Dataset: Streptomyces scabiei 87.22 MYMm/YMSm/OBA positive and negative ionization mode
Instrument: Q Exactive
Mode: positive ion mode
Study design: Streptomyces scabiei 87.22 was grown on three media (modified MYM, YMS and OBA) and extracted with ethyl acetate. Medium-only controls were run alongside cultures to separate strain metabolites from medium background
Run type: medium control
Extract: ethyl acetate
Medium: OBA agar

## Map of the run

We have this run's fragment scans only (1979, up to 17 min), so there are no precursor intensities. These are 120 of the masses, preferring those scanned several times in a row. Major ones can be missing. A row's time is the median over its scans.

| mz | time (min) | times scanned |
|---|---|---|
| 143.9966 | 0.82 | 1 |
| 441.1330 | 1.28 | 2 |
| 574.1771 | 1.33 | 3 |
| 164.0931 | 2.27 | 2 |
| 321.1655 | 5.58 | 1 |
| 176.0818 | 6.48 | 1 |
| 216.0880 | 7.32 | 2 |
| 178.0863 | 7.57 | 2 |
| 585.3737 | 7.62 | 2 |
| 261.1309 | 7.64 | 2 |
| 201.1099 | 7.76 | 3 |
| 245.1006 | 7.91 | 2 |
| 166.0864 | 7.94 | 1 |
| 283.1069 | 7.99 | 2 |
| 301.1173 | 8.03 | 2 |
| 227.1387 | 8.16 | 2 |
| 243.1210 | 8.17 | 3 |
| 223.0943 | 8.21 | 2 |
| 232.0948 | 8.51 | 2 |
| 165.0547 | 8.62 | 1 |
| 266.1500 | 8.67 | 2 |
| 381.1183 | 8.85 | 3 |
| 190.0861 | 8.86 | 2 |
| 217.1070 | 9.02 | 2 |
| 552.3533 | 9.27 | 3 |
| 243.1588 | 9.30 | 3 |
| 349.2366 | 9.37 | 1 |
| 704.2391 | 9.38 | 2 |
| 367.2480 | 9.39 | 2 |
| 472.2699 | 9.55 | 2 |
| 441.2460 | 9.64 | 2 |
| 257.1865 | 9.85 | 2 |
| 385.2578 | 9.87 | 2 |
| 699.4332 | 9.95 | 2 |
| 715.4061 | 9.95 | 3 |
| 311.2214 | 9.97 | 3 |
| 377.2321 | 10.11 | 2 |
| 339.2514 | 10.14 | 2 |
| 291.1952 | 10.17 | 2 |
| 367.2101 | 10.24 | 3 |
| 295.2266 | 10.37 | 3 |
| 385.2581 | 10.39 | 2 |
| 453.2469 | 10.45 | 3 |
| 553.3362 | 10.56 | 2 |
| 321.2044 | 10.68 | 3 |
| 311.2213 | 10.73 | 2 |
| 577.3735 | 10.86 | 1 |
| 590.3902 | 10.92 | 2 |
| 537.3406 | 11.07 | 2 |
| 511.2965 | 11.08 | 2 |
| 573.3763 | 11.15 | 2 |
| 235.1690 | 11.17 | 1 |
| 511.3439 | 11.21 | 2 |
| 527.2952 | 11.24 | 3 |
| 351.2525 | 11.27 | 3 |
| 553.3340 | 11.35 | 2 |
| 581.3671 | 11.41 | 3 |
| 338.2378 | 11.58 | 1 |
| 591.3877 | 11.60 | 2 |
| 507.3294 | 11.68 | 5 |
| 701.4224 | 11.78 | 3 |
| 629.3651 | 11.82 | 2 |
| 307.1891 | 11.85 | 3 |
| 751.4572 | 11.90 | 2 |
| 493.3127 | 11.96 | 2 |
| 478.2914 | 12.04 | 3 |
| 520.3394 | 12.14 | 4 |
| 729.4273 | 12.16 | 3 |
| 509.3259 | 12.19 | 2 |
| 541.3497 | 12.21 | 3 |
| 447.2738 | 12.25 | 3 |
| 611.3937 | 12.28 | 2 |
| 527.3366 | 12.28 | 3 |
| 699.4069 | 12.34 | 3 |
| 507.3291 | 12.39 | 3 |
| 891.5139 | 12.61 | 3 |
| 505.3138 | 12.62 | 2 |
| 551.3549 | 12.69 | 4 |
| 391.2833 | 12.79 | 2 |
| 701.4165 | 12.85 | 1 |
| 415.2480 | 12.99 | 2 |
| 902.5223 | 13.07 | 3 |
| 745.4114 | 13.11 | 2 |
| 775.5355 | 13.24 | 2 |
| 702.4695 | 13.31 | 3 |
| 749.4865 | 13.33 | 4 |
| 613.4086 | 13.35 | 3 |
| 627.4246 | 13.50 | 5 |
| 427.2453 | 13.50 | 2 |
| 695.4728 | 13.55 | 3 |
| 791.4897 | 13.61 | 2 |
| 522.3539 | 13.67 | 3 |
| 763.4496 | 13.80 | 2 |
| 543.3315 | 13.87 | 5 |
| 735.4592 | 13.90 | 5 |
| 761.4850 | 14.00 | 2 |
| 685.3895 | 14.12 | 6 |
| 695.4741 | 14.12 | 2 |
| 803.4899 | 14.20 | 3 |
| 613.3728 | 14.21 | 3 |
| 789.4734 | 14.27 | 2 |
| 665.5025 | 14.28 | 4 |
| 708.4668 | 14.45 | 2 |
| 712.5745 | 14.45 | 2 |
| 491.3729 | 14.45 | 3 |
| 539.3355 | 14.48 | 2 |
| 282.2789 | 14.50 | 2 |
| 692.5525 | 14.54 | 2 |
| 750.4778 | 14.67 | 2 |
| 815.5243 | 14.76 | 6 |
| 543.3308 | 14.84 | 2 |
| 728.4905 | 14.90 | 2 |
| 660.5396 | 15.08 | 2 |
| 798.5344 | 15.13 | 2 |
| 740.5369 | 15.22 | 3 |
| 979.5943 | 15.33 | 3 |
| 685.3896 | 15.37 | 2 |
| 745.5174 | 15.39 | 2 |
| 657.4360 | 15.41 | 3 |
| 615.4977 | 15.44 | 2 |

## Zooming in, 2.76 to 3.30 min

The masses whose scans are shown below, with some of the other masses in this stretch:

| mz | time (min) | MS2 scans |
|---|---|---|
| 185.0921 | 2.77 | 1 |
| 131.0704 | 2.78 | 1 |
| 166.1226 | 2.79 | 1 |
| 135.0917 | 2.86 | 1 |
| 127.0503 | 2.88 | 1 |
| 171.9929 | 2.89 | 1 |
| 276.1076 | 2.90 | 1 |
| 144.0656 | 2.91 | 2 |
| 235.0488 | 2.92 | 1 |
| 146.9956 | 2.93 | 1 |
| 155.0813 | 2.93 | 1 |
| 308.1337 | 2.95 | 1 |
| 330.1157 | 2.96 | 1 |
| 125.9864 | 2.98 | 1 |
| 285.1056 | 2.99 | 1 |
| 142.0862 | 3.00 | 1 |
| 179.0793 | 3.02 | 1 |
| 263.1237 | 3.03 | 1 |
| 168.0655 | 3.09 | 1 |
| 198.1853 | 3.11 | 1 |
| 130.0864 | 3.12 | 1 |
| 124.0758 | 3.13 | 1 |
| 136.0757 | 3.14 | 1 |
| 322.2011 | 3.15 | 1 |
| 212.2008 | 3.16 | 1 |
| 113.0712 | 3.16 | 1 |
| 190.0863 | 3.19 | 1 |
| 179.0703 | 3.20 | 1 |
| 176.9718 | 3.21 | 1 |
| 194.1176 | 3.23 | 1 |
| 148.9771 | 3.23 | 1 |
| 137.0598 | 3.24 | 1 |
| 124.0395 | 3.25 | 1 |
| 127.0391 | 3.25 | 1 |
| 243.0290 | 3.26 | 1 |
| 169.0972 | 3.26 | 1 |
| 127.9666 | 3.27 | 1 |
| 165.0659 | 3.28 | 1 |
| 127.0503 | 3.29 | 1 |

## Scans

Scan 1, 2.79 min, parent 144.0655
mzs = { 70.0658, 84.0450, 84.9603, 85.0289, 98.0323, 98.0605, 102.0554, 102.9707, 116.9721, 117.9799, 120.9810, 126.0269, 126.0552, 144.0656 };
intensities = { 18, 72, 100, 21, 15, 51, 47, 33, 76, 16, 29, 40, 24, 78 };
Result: Composition C6H10NO3+; not identified further. This scan alone may not settle the call.

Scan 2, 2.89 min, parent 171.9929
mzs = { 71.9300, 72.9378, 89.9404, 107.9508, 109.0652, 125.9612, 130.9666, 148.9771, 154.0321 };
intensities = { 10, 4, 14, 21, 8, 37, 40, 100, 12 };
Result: Reads as inorganic or metal-containing ion.

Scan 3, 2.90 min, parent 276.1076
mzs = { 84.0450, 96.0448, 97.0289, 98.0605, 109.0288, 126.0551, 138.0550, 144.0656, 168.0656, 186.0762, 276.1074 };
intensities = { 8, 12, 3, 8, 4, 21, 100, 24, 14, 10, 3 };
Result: Composition C11H18NO7+; not identified further. Likely class: Organooxygen compounds.
Assigned peaks:
- 84.0450 = C4H6NO+
- 96.0448 = C5H6NO+
- 98.0605 = C5H8NO+
- 109.0288 = C6H5O2+
- 126.0551 = C6H8NO2+
- 138.0550 = C7H8NO2+
- 144.0656 = C6H10NO3+
- 168.0656 = C8H10NO3+
- 186.0762 = C8H12NO4+ (C3H6O3 lost)
- 276.1074 = precursor

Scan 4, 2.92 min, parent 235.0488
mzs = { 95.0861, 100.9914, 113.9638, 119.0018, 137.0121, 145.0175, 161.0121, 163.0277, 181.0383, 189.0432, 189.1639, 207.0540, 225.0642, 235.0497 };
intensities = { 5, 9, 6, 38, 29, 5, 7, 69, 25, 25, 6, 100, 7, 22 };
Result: Reads as metal adduct ion.

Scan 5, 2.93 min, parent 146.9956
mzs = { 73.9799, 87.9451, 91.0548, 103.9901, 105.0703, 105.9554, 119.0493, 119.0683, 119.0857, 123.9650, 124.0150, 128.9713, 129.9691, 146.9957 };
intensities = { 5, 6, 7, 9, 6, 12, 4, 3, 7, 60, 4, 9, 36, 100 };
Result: Best ion formula, uncertain: C4H4ClN2O2+.

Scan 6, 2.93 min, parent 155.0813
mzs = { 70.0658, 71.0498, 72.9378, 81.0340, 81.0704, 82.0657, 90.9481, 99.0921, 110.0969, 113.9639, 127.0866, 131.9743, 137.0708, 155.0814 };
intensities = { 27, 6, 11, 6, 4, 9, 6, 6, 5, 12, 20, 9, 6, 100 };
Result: Likely Cyclo-prolylglycine, O=C1NCC(=O)N2CCCC12 or a close isomer (C7H10N2O2, [M+H]+).
Assigned peaks:
- 70.0658 = C4H8N+ (C3H3NO2 lost)
- 71.0498 = C4H7O+ (C3H4N2O lost)
- 81.0340 = C5H5O+ (C2H6N2O lost)
- 81.0704 = C6H9+ (CH2N2O2 lost)
- 82.0657 = C5H8N+ (C2H3NO2 lost)
- 99.0921 = C5H11N2+ (C2O2 lost)
- 127.0866 = C6H11N2O+ (CO lost)
- 137.0708 = C7H9N2O+ (H2O lost)
- 155.0814 = precursor

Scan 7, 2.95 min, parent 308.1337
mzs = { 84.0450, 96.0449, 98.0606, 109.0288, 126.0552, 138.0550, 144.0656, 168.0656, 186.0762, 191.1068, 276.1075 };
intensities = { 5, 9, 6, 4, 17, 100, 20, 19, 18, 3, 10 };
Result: [M+H]+ of C12H21NO8; a weak lead is COC1OC(CO)C(O)C(OC(C)C(=O)O)C1NC(C)=O or something close to it.
Candidates for C12H21NO8 [M+H]+, with the chance of each:
- 37% COC1OC(CO)C(O)C(OC(C)C(=O)O)C1NC(C)=O
- 63% not listed
Assigned peaks:
- 84.0450 = C4H6NO+
- 96.0449 = C5H6NO+
- 98.0606 = C5H8NO+
- 126.0552 = C6H8NO2+
- 138.0550 = C7H8NO2+
- 144.0656 = C6H10NO3+
- 168.0656 = C8H10NO3+
- 186.0762 = C8H12NO4+
- 276.1075 = C11H18NO7+ (CH4O lost)

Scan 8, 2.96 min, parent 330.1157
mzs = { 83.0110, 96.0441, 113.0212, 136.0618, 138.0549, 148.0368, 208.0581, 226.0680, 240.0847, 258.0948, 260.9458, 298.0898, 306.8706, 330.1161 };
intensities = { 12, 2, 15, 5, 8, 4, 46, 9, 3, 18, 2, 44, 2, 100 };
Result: Comes out with scan 7, and the two masses fit one molecule, C12H21NO8, as [M+H]+ there and [M+Na]+ here. The ion is then C12H21NNaO8+.
Candidates for C12H21NO8 [M+Na]+, with the chance of each:
- 49% COC1OC(CO)C(O)C(OC(C)C(=O)O)C1NC(C)=O
- 51% not listed
Assigned peaks:
- 83.0110 = C2H4NaO2+
- 113.0212 = C3H6NaO3+
- 138.0549 = C7H8NO2+
- 148.0368 = C6H7NNaO2+
- 208.0581 = C8H11NNaO4+
- 240.0847 = C9H15NNaO5+ (C3H6O3 lost)
- 258.0948 = C9H17NNaO6+ (C3H4O2 lost)
- 298.0898 = C11H17NNaO7+ (CH4O lost)
- 330.1161 = precursor

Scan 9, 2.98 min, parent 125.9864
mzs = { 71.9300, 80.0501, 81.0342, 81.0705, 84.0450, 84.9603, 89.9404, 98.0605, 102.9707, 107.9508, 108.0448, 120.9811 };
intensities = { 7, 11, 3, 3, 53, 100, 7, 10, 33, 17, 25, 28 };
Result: Probably not a sample metabolite as such: calcium adduct ion, CaC3H4NO2+.

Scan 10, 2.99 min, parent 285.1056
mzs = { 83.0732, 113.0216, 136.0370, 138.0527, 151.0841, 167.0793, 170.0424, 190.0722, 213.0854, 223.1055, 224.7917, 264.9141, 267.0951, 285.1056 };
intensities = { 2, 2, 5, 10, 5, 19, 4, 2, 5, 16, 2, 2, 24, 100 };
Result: C10H18N2NaO6+; most likely C10H18N2O6 as [M+Na]+. No structure assigned. Likely class: Carboxylic acids and derivatives.
Assigned peaks:
- 113.0216 = C3H6NaO3+
- 136.0370 = C5H7NNaO2+
- 138.0527 = C5H9NNaO2+
- 151.0841 = C6H12N2NaO+
- 167.0793 = C6H12N2NaO2+
- 170.0424 = C5H9NNaO4+
- 190.0722 = C7H12NO5+ (C3H6NNaO lost)
- 213.0854 = C7H14N2NaO4+ (C3H4O2 lost)
- 223.1055 = C9H16N2NaO3+ (CH2O3 lost)
- 267.0951 = C10H16N2NaO5+ (H2O lost)
- 285.1056 = precursor

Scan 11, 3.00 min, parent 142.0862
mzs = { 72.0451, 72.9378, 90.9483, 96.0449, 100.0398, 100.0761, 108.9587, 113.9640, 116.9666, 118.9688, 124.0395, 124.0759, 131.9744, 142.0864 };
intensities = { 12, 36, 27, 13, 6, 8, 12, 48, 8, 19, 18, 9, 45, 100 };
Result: Best ion formula, uncertain: C7H12NO2+. Some main peaks are unassigned, so the spectrum may be mixed.

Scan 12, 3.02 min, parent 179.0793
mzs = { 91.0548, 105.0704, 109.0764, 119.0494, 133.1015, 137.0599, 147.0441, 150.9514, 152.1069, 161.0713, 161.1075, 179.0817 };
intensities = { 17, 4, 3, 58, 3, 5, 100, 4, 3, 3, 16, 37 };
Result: Composition C9H11N2O2+; not identified further.

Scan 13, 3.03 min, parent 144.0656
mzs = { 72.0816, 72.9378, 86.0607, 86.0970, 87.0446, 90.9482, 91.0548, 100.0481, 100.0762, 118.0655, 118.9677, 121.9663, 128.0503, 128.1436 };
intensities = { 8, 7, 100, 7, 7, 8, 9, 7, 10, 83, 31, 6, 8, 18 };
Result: Composition C6H10NO3+; not identified further. Some main peaks are unassigned, so the spectrum may be mixed.

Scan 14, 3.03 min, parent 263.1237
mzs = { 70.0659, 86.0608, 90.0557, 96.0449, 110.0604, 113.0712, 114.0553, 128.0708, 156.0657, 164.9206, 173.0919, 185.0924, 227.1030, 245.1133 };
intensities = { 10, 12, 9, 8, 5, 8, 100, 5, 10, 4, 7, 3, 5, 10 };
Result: Appears at about the same time as scan 10, and together they fit one molecule, C10H18N2O6, as [M+Na]+ there and [M+H]+ here. That would make the ion C10H19N2O6+.
Assigned peaks:
- 70.0659 = C4H8N+
- 86.0608 = C4H8NO+
- 90.0557 = C3H8NO2+
- 96.0449 = C5H6NO+
- 110.0604 = C6H8NO+
- 113.0712 = C5H9N2O+
- 114.0553 = C5H8NO2+
- 128.0708 = C6H10NO2+
- 156.0657 = C7H10NO3+
- 173.0919 = C7H13N2O3+ (C3H6O3 lost)
- 227.1030 = C10H15N2O4+ (2 H2O lost)
- 245.1133 = C10H17N2O5+ (H2O lost)

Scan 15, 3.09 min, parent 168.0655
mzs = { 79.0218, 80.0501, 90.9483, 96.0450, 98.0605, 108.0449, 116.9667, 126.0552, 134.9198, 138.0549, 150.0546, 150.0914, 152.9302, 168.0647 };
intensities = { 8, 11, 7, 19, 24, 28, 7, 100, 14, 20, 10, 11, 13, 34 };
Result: Composition C8H10NO3+; not identified further.
Assigned peaks:
- 80.0501 = C5H6N+ (C3H4O3 lost)
- 96.0450 = C5H6NO+ (C3H4O2 lost)
- 98.0605 = C5H8NO+ (C3H2O2 lost)
- 108.0449 = C6H6NO+ (C2H4O2 lost)
- 126.0552 = C6H8NO2+ (C2H2O lost)
- 138.0549 = C7H8NO2+ (CH2O lost)
- 150.0546 = C8H8NO2+ (H2O lost)
- 168.0647 = precursor

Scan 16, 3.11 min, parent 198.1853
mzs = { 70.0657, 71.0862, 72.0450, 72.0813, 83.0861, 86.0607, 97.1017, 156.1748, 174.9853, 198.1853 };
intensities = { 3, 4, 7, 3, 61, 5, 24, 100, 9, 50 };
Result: C12H24NO+; most likely C12H23NO as [M+H]+. No structure assigned.
Assigned peaks:
- 72.0450 = C3H6NO+
- 83.0861 = C6H11+
- 86.0607 = C4H8NO+
- 97.1017 = C7H13+
- 156.1748 = C10H22N+ (C2H2O lost)
- 198.1853 = precursor

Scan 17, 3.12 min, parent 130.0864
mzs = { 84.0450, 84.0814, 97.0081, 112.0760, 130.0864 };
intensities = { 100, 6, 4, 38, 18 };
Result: Composition C6H12NO2+; not identified further.
Candidates for C6H11NO2 [M+H]+, with the chance of each:
- 16% vigabatrin, C=CC(N)CCC(=O)O
- 5% 5-hydroxy-3-iminohexan-2-one, CC(=O)C(=N)CC(C)O
- 79% not listed
Assigned peaks:
- 84.0450 = C4H6NO+ (C2H6O lost)
- 84.0814 = C5H10N+ (CH2O2 lost)
- 112.0760 = C6H10NO+ (H2O lost)
- 130.0864 = precursor

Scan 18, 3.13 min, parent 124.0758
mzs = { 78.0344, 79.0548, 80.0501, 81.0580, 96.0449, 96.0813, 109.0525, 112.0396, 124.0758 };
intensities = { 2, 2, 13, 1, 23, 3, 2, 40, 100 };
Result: Composition C7H10NO+; not identified further.

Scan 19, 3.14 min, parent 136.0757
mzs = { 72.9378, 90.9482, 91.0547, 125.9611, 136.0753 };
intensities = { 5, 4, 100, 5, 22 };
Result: Composition C8H10NO+; not identified further. This scan alone may not settle the call.
Assigned peaks:
- 91.0547 = C7H7+ (CH3NO lost)
- 136.0753 = precursor

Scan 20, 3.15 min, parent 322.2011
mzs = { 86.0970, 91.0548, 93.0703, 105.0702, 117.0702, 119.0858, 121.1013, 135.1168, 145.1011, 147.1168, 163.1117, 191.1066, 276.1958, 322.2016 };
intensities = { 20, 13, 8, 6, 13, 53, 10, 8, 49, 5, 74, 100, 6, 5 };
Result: [M+H]+ of C18H27NO4; a weak lead is CFA-L-isoleucine, CCC1C=C(C(=O)NC(C(=O)O)C(C)CC)C2CCC(=O)C2C1 or something close to it. Likely class: Carboxylic acids and derivatives.
Assigned peaks:
- 86.0970 = C5H12N+
- 91.0548 = C7H7+
- 93.0703 = C7H9+
- 105.0702 = C8H9+
- 117.0702 = C9H9+
- 119.0858 = C9H11+
- 121.1013 = C9H13+
- 135.1168 = C10H15+
- 145.1011 = C11H13+
- 147.1168 = C11H15+
- 163.1117 = C11H15O+
- 191.1066 = C12H15O2+
- 276.1958 = C17H26NO2+ (CH2O2 lost)
- 322.2016 = precursor

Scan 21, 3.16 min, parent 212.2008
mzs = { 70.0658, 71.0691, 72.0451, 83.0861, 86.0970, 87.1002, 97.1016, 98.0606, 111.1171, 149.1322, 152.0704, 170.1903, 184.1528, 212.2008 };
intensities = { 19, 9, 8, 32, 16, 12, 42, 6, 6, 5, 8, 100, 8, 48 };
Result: C13H26NO+; most likely C13H25NO as [M+H]+. No structure assigned.
Assigned peaks:
- 70.0658 = C4H8N+
- 72.0451 = C3H6NO+
- 83.0861 = C6H11+
- 86.0970 = C5H12N+
- 97.1016 = C7H13+
- 98.0606 = C5H8NO+
- 111.1171 = C8H15+
- 149.1322 = C11H17+
- 170.1903 = C11H24N+ (C2H2O lost)
- 212.2008 = precursor

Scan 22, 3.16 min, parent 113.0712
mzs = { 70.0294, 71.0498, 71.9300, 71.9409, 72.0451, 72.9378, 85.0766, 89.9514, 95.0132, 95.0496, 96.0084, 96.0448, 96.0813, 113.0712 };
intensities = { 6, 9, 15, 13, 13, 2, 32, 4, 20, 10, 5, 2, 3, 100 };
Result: Best ion formula, uncertain: C5H9N2O+.

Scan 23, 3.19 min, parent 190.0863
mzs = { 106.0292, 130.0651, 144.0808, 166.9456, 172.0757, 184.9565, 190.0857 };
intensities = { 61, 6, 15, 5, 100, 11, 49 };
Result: Composition C11H12NO2+; not identified further.
Assigned peaks:
- 106.0292 = C6H4NO+ (C5H8O lost)
- 130.0651 = C9H8N+ (C2H4O2 lost)
- 144.0808 = C10H10N+ (CH2O2 lost)
- 172.0757 = C11H10NO+ (H2O lost)
- 190.0857 = precursor

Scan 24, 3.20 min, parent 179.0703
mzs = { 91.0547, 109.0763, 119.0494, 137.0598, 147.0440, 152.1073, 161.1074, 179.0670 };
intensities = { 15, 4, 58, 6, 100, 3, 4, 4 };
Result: [M+H]+ of C10H10O3; best candidate, uncertain: Methyl 4-hydroxycinnamate, COC(=O)C=Cc1ccc(O)cc1. Likely class: Cinnamic acids and derivatives.
Candidates for C10H10O3 [M+H]+, with the chance of each:
- 64% Methyl 4-hydroxycinnamate, COC(=O)C=Cc1ccc(O)cc1
- 4% methyl (2E)-3-(3-hydroxyphenyl)acrylate, COC(=O)C=Cc1cccc(O)c1
- 32% not listed
Assigned peaks:
- 91.0547 = C7H7+ (C3H4O3 lost)
- 119.0494 = C8H7O+ (C2H4O2 lost)
- 137.0598 = C8H9O2+ (C2H2O lost)
- 147.0440 = C9H7O2+ (CH4O lost)

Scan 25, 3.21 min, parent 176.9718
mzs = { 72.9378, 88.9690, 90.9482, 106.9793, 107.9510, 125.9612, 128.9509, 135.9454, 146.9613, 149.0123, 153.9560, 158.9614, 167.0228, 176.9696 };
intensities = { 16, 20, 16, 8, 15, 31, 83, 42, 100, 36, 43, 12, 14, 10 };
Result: Reads as inorganic or metal-containing ion.

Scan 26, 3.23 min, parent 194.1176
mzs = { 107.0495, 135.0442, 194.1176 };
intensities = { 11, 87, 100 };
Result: Composition C11H16NO2+; not identified further.
Assigned peaks:
- 107.0495 = C7H7O+ (C4H9NO lost)
- 135.0442 = C8H7O2+ (C3H9N lost)
- 194.1176 = precursor

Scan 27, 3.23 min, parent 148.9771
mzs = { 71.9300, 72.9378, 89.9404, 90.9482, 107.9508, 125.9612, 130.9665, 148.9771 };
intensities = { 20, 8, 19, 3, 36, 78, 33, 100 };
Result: Reads as inorganic or metal-containing ion.

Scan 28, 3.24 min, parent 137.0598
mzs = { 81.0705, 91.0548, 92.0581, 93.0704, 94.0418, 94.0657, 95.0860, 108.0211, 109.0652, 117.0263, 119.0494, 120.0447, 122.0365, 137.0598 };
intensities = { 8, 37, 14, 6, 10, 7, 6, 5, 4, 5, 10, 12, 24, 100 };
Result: C8H9O2+; most likely C8H8O2 as [M+H]+. No structure assigned.
Candidates for C8H8O2 [M+H]+, with the chance of each:
- 26% Phenylacetic acid, O=C(O)Cc1ccccc1
- 7% 3-(3-methylfuran-2-yl)prop-2-enal, Cc1ccoc1C=CC=O
- 6% Benzyl formate, O=COCc1ccccc1
- 61% not listed
Assigned peaks:
- 81.0705 = C6H9+ (C2O2 lost)
- 91.0548 = C7H7+ (CH2O2 lost)
- 93.0704 = C7H9+ (CO2 lost)
- 94.0418 = C6H6O+•
- 108.0211 = C6H4O2+•
- 109.0652 = C7H9O+ (CO lost)
- 119.0494 = C8H7O+ (H2O lost)
- 122.0365 = C7H6O2+•
- 137.0598 = precursor

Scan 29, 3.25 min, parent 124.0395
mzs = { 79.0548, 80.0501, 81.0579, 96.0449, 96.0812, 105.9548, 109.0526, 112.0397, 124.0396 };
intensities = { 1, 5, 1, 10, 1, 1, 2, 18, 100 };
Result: C6H6NO2+; most likely C6H5NO2 as [M+H]+. No structure assigned.
Assigned peaks:
- 80.0501 = C5H6N+ (CO2 lost)
- 96.0449 = C5H6NO+ (CO lost)
- 124.0396 = precursor

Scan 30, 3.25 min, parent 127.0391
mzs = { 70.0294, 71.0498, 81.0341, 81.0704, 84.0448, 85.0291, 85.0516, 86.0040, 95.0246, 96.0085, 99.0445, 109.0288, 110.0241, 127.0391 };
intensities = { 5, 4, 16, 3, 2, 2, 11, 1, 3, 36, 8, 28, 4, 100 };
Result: Composition C6H7O3+; not identified further.

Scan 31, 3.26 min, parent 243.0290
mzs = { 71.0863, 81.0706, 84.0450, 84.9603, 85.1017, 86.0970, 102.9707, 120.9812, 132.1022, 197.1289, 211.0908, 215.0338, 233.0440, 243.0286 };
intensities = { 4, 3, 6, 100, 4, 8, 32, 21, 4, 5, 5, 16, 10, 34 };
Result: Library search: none. No confident formula. Precursor loses CO to 215.0338. Fragments with one fitting formula: 84.0450 C4H6NO+.

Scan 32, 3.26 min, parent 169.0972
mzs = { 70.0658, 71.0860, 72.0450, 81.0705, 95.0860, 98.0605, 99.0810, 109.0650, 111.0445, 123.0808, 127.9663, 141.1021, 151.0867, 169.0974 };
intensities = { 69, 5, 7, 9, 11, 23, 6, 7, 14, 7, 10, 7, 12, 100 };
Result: [M+H]+ of C8H12N2O2, probably Cyclo(-Ala-Pro), CC1N=C(O)C2CCCN2C1=O.
Candidates for C8H12N2O2 [M+H]+, with the chance of each:
- 72% Cyclo(-Ala-Pro), CC1N=C(O)C2CCCN2C1=O
- 4% 3-methyl-6-prop-1-en-2-ylpiperazine-2,5-dione, C=C(C)C1NC(=O)C(C)NC1=O
- 24% not listed
Assigned peaks:
- 70.0658 = C4H8N+ pyrrolinium (proline/pyrrolidine immonium)
- 71.0860 = C5H11+ (C3H2N2O2 lost)
- 72.0450 = C3H6NO+ (C5H7NO lost)
- 81.0705 = C6H9+ (C2H4N2O2 lost)
- 95.0860 = C7H11+ (CH2N2O2 lost)
- 98.0605 = C5H8NO+ (C3H5NO lost)
- 99.0810 = C6H11O+ (C2H2N2O lost)
- 109.0650 = C7H9O+ (CH4N2O lost)
- 111.0445 = C6H7O2+ (C2H6N2 lost)
- 141.1021 = C7H13N2O+ (CO lost)
- 151.0867 = C8H11N2O+ (H2O lost)
- 169.0974 = precursor

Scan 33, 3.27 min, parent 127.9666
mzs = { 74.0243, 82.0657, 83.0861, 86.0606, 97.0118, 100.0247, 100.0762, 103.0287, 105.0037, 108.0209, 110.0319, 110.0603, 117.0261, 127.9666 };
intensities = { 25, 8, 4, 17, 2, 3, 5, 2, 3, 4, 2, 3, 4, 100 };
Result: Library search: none. No confident formula.

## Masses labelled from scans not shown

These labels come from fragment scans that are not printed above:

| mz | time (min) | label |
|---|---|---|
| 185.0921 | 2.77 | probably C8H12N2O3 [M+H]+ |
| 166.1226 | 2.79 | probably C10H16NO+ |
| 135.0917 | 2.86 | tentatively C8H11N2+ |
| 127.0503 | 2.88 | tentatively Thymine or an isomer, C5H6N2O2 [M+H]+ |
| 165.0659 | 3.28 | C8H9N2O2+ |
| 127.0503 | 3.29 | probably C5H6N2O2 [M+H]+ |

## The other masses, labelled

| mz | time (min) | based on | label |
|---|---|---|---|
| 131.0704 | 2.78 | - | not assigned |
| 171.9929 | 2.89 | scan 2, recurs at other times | probably an inorganic or metal-containing ion (perhaps background, or a peak's tail) |
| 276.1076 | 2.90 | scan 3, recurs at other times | C11H18NO7+ (perhaps background, or a peak's tail) |
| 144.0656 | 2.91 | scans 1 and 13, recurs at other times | probably C6H10NO3+ (perhaps background, or a peak's tail) |
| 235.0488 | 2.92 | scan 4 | probably a metal adduct ion |
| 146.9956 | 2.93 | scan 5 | tentatively C4H4ClN2O2+ |
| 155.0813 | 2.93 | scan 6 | likely Cyclo-prolylglycine or an isomer, C7H10N2O2 [M+H]+ |
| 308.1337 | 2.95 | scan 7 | tentatively COC1OC(CO)C(O)C(OC(C)C(=O)O)C1NC(C)=O or an isomer, C12H21NO8 [M+H]+ |
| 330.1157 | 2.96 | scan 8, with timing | probably [M+Na]+ of the molecule that gives 308.1337 (tentatively COC1OC(CO)C(O)C(OC(C)C(=O)O)C1NC(C)=O or an isomer) |
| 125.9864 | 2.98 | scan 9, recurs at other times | probably a calcium adduct ion (perhaps background, or a peak's tail) |
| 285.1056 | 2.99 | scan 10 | probably C10H18N2O6 [M+Na]+ |
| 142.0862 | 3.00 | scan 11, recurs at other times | tentatively C7H12NO2+ (the spectrum may be mixed) (perhaps background, or a peak's tail) |
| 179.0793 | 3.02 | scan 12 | probably C9H11N2O2+ |
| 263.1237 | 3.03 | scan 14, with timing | probably [M+H]+ of the molecule that gives 285.1056 (C10H18N2O6) |
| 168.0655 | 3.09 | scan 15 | C8H10NO3+ |
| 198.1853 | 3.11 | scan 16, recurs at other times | probably C12H23NO [M+H]+ (perhaps background, or a peak's tail) |
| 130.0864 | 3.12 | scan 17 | C6H12NO2+ |
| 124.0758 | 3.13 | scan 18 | probably C7H10NO+ |
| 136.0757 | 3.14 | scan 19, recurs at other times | probably C8H10NO+ (perhaps background, or a peak's tail) |
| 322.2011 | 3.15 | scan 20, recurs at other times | tentatively CFA-L-isoleucine or an isomer, C18H27NO4 [M+H]+ (perhaps background, or a peak's tail) |
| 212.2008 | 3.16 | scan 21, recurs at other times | probably C13H25NO [M+H]+ (perhaps background, or a peak's tail) |
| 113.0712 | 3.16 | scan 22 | tentatively C5H9N2O+ |
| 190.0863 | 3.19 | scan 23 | C11H12NO2+ |
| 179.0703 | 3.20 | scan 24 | tentatively Methyl 4-hydroxycinnamate, C10H10O3 [M+H]+ |
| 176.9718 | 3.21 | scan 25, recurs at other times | probably an inorganic or metal-containing ion (perhaps background, or a peak's tail) |
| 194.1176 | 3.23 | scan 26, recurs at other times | C11H16NO2+ (perhaps background, or a peak's tail) |
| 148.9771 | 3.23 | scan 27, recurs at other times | probably an inorganic or metal-containing ion (perhaps background, or a peak's tail) |
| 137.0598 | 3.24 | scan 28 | probably C8H8O2 [M+H]+ |
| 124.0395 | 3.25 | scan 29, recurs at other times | probably C6H5NO2 [M+H]+ (perhaps background, or a peak's tail) |
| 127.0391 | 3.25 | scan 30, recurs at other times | probably C6H7O3+ (perhaps background, or a peak's tail) |
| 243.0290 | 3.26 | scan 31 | not assigned |
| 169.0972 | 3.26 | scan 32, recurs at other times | likely Cyclo(-Ala-Pro), C8H12N2O2 [M+H]+ (perhaps background, or a peak's tail) |
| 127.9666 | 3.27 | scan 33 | not assigned |

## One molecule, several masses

- At 2.95 min, 2 masses probably come from one molecule, tentatively COC1OC(CO)C(O)C(OC(C)C(=O)O)C1NC(C)=O or an isomer (C12H21NO8): 308.1337 [M+H]+ and 330.1157 [M+Na]+.
- At 2.99 min, 2 masses probably come from one molecule, C10H18N2O6: 285.1056 [M+Na]+ and 263.1237 [M+H]+.